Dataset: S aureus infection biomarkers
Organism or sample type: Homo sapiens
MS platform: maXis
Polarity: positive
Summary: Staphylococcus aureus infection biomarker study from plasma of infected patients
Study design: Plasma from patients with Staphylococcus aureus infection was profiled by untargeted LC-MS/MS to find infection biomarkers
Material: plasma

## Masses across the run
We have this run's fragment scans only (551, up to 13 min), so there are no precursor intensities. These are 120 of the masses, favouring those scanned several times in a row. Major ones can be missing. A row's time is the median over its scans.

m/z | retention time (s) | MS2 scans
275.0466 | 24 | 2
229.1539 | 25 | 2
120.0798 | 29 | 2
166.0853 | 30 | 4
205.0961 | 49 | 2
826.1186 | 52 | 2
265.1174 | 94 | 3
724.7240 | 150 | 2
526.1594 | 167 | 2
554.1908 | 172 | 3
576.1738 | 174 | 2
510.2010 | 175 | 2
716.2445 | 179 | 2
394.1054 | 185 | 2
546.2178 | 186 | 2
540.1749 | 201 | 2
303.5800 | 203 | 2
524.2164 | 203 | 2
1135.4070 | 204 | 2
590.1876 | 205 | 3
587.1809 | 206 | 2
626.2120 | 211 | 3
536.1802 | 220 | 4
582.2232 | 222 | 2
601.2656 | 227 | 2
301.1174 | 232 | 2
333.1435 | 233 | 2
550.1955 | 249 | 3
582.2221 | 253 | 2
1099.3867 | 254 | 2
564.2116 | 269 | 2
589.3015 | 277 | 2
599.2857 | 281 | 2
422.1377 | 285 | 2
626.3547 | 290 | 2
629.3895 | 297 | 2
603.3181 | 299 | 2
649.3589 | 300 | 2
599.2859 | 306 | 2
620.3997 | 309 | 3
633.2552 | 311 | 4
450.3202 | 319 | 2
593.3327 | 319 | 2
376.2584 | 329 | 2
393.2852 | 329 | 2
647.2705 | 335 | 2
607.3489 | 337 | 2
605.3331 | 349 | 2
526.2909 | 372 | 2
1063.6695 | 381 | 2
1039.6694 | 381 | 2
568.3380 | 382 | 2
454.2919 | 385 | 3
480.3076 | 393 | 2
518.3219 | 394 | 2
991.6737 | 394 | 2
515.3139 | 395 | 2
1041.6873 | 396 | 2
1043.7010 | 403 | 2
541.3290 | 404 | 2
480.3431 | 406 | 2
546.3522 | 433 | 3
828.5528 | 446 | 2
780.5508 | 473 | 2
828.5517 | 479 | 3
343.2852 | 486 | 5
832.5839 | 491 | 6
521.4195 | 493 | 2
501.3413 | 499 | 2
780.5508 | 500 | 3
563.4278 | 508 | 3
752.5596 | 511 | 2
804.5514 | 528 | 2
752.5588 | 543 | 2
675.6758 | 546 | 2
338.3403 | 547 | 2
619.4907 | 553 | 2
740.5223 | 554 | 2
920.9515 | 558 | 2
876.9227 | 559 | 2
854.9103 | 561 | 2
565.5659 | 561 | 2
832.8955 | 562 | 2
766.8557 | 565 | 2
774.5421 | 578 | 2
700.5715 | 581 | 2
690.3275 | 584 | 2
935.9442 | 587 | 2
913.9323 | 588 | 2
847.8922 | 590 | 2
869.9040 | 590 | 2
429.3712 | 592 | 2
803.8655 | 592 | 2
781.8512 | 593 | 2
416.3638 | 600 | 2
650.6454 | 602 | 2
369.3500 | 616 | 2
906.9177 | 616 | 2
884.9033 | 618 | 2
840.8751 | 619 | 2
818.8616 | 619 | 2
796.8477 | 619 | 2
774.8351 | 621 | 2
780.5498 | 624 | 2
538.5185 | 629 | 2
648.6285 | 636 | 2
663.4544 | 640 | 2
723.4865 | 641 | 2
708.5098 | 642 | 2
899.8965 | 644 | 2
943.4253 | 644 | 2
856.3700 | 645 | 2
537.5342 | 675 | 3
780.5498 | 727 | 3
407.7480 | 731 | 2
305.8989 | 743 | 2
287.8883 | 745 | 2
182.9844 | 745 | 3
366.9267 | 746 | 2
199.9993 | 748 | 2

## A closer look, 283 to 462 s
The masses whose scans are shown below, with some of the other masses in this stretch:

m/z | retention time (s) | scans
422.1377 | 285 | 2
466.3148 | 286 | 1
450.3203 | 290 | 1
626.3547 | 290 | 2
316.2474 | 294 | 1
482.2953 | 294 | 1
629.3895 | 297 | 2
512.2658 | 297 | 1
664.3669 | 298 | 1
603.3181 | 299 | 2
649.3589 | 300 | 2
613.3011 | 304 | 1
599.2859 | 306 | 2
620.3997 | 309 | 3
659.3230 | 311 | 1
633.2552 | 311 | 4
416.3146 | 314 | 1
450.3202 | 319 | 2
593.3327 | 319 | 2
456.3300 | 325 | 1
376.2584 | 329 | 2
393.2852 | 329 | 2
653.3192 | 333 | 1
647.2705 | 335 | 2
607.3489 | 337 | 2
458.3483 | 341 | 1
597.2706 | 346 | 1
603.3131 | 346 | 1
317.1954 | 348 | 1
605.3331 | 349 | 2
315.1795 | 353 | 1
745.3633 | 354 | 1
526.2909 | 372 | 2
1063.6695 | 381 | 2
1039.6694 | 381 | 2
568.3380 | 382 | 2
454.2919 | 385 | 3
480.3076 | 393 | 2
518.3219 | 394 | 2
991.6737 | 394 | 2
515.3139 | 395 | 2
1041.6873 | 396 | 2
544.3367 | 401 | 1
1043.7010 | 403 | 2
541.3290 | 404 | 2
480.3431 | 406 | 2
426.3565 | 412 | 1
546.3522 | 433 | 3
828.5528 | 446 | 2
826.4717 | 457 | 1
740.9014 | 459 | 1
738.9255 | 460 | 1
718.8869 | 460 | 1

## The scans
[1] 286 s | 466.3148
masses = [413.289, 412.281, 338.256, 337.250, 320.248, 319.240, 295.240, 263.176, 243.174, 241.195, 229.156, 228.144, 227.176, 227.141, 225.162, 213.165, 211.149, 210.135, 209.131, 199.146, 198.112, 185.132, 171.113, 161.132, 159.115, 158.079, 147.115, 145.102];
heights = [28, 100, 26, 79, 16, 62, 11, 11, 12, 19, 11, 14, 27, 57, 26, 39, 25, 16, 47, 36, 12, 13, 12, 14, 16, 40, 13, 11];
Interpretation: Tentative: glycocholic acid (C26H43NO6, [M+H]+), C(CC(=O)NCC(=O)O)C(C)C1CCC2C3C(O)CC4CC(O)CCC4(C)C3CC(O)C12C, or a close isomer. Compound class: Lipids and lipid-like molecules / Steroids and steroid derivatives.
Peaks: 147.115: C11H15+; 158.079: C7H12NO3+; 159.115: C12H15+; 161.132: C12H17+; 185.132: C14H17+; 199.146: C15H19+; 209.131: C16H17+; 225.162: C17H21+; 227.141: C16H19O+; 229.156: C16H21O+; 319.240: C24H31+; 320.248: C24H32+•; 337.250: C24H33O+; 412.281: C26H38NO3+ (loss of 3 H2O)

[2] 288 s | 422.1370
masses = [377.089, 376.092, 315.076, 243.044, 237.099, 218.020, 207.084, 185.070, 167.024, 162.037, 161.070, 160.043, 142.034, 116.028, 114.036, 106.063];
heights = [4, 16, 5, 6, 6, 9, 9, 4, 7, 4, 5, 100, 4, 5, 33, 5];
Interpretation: C19H24N3O6S+; most likely C19H23N3O6S as [M+H]+. No structure assigned.

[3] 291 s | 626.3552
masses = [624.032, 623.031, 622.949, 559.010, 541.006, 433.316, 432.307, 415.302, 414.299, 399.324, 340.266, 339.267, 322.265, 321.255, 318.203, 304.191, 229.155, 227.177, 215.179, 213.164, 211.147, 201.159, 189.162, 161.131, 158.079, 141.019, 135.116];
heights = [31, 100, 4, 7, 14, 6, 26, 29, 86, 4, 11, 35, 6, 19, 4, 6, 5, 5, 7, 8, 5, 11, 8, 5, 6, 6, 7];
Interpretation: C32H52NO11+; most likely C32H51NO11 as [M+H]+. No structure assigned. Likely class: Steroids and steroid derivatives.
Peaks: 135.116: C10H15+; 161.131: C12H17+; 189.162: C14H21+; 211.147: C16H19+; 215.179: C16H23+; 227.177: C17H23+; 318.203: C19H28NO3+; 321.255: C24H33+; 339.267: C24H35O+; 399.324: C27H43O2+; 414.299: C26H40NO3+; 432.307: C26H42NO4+
Structure candidates for C32H51NO11 [M+H]+, most likely first: 23% Glycochenodeoxycholic acid 3-glucuronide, CC(CCC(=O)NCC(=O)O)C1CCC2C3C(O)CC4CC(OC5OC(C(=O)O)C(O)C(O)C5O)CCC4(C)C3CCC12C; 13% CC(CCC(=O)NCC(=O)O)C1CCC2C3CCC4CC(OC5OC(C(=O)O)C(O)C(O)C5O)CCC4(C)C3CC(O)C12C (in silico); 64% not listed

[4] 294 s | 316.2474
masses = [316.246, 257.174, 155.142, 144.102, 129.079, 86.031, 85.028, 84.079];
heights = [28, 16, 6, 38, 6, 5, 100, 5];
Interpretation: CAR 10:0, C17H33NO4, [M+H]+; acylcarnitine by its class-specific fragments. Branching and the place of the chain on the backbone are not determined.
Peaks: 84.079: C5H10N+; 85.028: C4H5O2+; 144.102: C7H14NO2+; 155.142: C10H19O+; 257.174: C14H25O4+ (loss of C3H9N); 316.246: precursor

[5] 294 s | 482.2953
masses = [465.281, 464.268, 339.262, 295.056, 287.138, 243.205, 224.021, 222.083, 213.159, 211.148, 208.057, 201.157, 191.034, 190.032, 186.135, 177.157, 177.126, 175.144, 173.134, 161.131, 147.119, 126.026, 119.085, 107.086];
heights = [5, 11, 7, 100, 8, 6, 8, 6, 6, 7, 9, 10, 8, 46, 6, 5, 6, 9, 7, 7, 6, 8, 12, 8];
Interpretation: Low-mass fragments fit 161.131 C12H17+, 119.085 C9H11+.

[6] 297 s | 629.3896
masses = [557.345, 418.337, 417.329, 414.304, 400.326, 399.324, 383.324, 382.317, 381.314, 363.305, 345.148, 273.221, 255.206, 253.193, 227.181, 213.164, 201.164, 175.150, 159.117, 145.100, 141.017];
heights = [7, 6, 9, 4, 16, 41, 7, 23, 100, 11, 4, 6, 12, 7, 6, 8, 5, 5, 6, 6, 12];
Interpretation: The ion is C33H57O11+. A better scan would help confirm this. Much of the strong signal is not assigned to this ion.

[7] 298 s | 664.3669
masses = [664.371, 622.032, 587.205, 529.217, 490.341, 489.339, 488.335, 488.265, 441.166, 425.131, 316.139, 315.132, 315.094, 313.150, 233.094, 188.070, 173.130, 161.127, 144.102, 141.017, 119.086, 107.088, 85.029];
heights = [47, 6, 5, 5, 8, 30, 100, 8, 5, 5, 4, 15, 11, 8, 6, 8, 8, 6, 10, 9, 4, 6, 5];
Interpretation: Mass differences fit C6H8O6 to 488.335. Low-mass fragments fit 144.102 C7H14NO2+.

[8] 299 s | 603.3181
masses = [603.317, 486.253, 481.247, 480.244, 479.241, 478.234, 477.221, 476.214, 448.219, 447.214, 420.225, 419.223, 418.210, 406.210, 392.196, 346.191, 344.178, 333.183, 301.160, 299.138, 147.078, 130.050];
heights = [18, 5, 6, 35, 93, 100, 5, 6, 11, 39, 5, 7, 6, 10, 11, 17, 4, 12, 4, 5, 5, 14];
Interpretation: C34H43N4O6+; most likely C34H42N4O6 as [M+H]+. No structure assigned. Likely class: Tetrapyrroles and derivatives.
Peaks: 130.050: C5H8NO3+; 299.138: C17H19N2O3+; 333.183: C23H25O2+; 344.178: C15H26N3O6+; 406.210: C24H28N3O3+; 418.210: C25H28N3O3+; 420.225: C25H30N3O3+; 447.214: C28H31O5+; 476.214: C27H30N3O5+; 477.221: C29H33O6+; 478.234: C32H32NO3+; 479.241: C29H35O6+; 486.253: C33H32N3O+; 603.317: precursor

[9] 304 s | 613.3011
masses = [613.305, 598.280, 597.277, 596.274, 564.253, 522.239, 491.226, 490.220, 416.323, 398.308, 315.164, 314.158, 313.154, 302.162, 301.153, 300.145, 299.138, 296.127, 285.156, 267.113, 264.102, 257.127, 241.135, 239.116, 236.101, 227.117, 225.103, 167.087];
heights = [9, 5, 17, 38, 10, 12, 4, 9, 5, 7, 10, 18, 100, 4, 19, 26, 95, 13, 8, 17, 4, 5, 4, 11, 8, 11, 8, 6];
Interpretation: C35H41N4O6+; most likely C35H40N4O6 as [M+H]+. No structure assigned. Likely class: Tetrapyrroles and derivatives.
Peaks: 227.117: C14H15N2O+; 236.101: C11H14N3O3+; 239.116: C15H15N2O+; 257.127: C15H17N2O2+; 285.156: C17H21N2O2+; 296.127: C18H18NO3+; 299.138: C17H19N2O3+; 300.145: C17H20N2O3+•; 301.153: C17H21N2O3+; 302.162: C20H20N3+; 313.154: C18H21N2O3+; 315.164: C13H23N4O5+; 490.220: C29H32NO6+; 596.274: C35H38N3O6+ (loss of NH3)
Structure candidates for C35H40N4O6 [M+H]+, most likely first: 13% C=CC1=C(C)C(=Cc2[nH]c(CC3N=C(C=C4NC(=O)C(C)=C4C=C)C(C)=C3CCC(=O)OC)c(CCC(=O)OC)c2C)NC1=O (in silico); 87% not listed

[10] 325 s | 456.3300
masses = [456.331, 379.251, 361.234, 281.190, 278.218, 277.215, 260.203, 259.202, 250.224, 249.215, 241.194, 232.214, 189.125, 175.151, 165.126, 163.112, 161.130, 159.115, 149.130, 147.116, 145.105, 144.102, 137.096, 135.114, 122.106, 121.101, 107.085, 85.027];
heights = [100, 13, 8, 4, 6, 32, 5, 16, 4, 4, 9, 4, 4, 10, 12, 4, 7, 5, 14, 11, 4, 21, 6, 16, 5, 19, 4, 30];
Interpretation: [M+H]+ of CAR 18:2;O2, C25H45NO6 (rule-based lipid annotation).
Peaks: 85.027: C4H5O2+; 107.085: C8H11+; 121.101: C9H13+; 137.096: C9H13O+; 147.116: C11H15+; 159.115: C12H15+; 165.126: C11H17O+; 189.125: C13H17O+; 241.194: C18H25+; 277.215: C18H29O2+; 361.234: C22H33O4+; 456.331: precursor

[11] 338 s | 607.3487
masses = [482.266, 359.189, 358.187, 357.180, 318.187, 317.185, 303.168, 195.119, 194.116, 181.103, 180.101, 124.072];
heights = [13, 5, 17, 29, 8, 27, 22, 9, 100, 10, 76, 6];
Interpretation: C34H47N4O6+; most likely C34H46N4O6 as [M+H]+. No structure assigned. Likely class: Tetrapyrroles and derivatives.
Peaks: 180.101: C10H14NO2+; 194.116: C11H16NO2+; 303.168: C17H23N2O3+; 317.185: C18H25N2O3+; 358.187: C23H24N3O+; 482.266: C32H36NO3+

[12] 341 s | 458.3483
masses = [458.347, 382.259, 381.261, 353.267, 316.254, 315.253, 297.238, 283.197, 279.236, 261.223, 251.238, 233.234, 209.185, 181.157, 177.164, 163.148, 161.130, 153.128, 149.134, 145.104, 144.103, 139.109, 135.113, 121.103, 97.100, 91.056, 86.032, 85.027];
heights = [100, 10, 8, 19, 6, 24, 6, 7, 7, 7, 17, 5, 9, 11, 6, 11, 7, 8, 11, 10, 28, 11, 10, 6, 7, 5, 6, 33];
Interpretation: Low-mass fragments fit 97.100 C7H13+, 85.027 C4H5O2+.

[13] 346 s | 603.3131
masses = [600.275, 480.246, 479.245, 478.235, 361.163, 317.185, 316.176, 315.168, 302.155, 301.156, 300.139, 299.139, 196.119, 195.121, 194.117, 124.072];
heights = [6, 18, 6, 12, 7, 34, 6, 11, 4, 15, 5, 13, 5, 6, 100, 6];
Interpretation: C34H43N4O6+; most likely C34H42N4O6 as [M+H]+. No structure assigned. Likely class: Tetrapyrroles and derivatives.
Peaks: 194.117: C11H16NO2+; 299.139: C20H17N3+•; 301.156: C22H21O+; 315.168: C18H23N2O3+; 317.185: C18H25N2O3+; 478.235: C32H32NO3+; 480.246: C27H34N3O5+

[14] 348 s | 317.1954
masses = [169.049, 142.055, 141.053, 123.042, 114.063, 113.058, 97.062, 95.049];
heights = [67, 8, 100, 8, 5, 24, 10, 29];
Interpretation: C16H29O6+; most likely C16H28O6 as [M+H]+. No structure assigned.
Peaks: 95.049: C6H7O+; 113.058: C6H9O2+; 123.042: C7H7O2+; 141.053: C7H9O3+; 169.049: C8H9O4+

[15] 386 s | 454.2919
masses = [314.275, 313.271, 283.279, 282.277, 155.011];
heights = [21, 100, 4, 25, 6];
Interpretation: [M+H]+ of LPE 16:0, C21H44NO7P (rule-based lipid annotation).
Peaks: 282.277: C18H36NO+; 313.271: C19H37O3+

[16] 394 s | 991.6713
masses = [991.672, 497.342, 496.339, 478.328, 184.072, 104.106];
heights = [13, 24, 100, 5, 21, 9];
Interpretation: The ion is C48H101N2O14P2+. Likely class: Glycerophospholipids.
Peaks: 104.106: C5H14NO+; 184.072: C5H15NO4P+; 991.672: precursor

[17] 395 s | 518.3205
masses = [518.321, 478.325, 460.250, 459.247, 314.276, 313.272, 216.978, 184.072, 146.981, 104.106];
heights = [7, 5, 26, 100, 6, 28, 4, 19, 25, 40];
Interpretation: [M+Na]+ of C24H50NO7P. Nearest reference: LPC 16:0; the fit is partial. Branching and the place of the chain on the backbone are not determined. Class: lysophosphatidylcholine.
Peaks: 104.106: C5H14NO+; 146.981: C2H5NaO4P+; 313.272: C19H37O3+; 459.247: C21H41NaO7P+ (loss of C3H9N); 518.321: precursor

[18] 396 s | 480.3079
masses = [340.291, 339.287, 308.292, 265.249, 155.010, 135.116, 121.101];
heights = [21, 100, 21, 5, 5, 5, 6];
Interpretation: Level 3: LPE 18:1 | C23H46NO7P | [M+H]+.
Peaks: 121.101: C9H13+; 135.116: C10H15+; 155.010: C3H8O5P+; 308.292: C20H38NO+; 339.287: C21H39O3+

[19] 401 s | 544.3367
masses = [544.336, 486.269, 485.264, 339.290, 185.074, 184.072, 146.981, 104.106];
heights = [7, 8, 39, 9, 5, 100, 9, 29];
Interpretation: The ion is C26H52NNaO7P+. Likely class: Glycerophospholipids.
Peaks: 104.106: C5H14NO+; 146.981: C2H5NaO4P+; 544.336: precursor

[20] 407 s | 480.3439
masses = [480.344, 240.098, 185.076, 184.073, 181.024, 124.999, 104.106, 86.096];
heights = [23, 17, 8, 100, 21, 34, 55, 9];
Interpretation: The ion is C24H51NO6P+. Likely class: Glycerophospholipids.
Peaks: 86.096: C5H12N+; 104.106: C5H14NO+; 124.999: C2H6O4P+; 181.024: C5H10O5P+; 184.073: C5H15NO4P+; 240.098: C8H19NO5P+; 480.344: precursor

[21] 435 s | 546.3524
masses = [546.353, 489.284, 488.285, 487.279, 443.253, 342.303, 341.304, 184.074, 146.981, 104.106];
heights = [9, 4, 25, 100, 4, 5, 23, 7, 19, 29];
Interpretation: [M+Na]+ of LPC 18:0, C26H54NO7P; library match, given at the level the spectrum supports. Belongs to lysophosphatidylcholine.
Peaks: 104.106: C5H14NO+; 146.981: C2H5NaO4P+; 341.304: C21H41O3+; 487.279: C23H45NaO7P+ (loss of C3H9N); 546.353: precursor

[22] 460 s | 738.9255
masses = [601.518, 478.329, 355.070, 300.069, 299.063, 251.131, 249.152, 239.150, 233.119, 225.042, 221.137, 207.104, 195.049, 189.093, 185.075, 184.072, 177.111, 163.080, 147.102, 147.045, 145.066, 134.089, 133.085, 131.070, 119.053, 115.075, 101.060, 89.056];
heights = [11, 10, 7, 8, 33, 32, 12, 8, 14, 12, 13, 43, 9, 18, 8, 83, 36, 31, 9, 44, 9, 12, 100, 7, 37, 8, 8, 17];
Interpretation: Low-mass fragments fit 131.070 C6H11O3+, 115.075 C6H11O2+.

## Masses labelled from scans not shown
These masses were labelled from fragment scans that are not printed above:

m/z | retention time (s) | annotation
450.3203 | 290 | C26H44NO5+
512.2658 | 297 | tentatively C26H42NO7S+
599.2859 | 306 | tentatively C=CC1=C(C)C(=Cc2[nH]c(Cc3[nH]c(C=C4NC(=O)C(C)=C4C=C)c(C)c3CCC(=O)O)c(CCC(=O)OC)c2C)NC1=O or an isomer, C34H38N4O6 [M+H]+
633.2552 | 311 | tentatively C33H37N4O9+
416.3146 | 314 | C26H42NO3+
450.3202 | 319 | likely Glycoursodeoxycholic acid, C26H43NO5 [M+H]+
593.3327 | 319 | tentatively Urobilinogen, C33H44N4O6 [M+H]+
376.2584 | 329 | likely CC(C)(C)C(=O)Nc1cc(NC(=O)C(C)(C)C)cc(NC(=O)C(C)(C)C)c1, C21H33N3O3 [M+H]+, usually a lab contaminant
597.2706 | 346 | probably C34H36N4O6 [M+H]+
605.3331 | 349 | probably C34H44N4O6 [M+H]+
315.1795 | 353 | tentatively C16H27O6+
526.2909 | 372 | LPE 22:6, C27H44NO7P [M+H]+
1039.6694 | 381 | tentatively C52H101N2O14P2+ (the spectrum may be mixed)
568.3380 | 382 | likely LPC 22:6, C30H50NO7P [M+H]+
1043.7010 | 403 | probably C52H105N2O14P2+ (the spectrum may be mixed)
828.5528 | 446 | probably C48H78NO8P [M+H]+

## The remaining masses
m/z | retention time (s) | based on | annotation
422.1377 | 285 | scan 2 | probably C19H23N3O6S [M+H]+
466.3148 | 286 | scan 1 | tentatively glycocholic acid or an isomer, C26H43NO6 [M+H]+
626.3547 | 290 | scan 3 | probably C32H51NO11 [M+H]+
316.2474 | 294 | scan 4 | CAR 10:0, C17H33NO4 [M+H]+
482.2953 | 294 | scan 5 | unknown
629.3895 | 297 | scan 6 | probably C33H57O11+ (the spectrum may be mixed)
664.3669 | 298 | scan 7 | unknown
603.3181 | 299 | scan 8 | probably C34H42N4O6 [M+H]+
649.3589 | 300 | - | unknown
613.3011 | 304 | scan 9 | probably C35H40N4O6 [M+H]+
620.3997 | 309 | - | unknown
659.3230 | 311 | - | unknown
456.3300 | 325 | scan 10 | CAR 18:2;O2, C25H45NO6 [M+H]+
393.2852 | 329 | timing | probably [M+NH4]+ of the molecule that gives 376.2584 (C21H33N3O3), usually a lab contaminant
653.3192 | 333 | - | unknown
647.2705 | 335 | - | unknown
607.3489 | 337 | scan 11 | probably C34H46N4O6 [M+H]+
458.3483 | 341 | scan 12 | unknown
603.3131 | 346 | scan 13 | probably C34H42N4O6 [M+H]+
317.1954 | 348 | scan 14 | probably C16H28O6 [M+H]+
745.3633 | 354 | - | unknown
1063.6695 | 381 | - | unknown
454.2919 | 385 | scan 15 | LPE 16:0, C21H44NO7P [M+H]+
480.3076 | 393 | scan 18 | LPE 18:1, C23H46NO7P [M+H]+
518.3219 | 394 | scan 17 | tentatively LPC 16:0 or an isomer, C24H50NO7P [M+Na]+
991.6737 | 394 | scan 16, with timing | probably [2M+H]+ of the molecule that gives 518.3219 (tentatively LPC 16:0 or an isomer)
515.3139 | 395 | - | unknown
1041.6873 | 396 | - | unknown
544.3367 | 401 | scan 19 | C26H52NNaO7P+
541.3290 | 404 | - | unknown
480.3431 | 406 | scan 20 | C24H51NO6P+
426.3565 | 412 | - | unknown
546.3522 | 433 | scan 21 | putatively LPC 18:0, C26H54NO7P [M+Na]+
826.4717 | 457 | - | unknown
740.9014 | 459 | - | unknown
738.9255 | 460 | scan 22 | unknown
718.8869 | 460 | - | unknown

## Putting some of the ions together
- At 329 s, 2 masses probably come from one molecule, likely CC(C)(C)C(=O)Nc1cc(NC(=O)C(C)(C)C)cc(NC(=O)C(C)(C)C)c1 (C21H33N3O3), usually a lab contaminant: 376.2584 [M+H]+ and 393.2852 [M+NH4]+.
- At 394 s, 2 masses probably come from one molecule, tentatively LPC 16:0 or an isomer (C24H50NO7P): 518.3219 [M+Na]+ and 991.6737 [2M+H]+.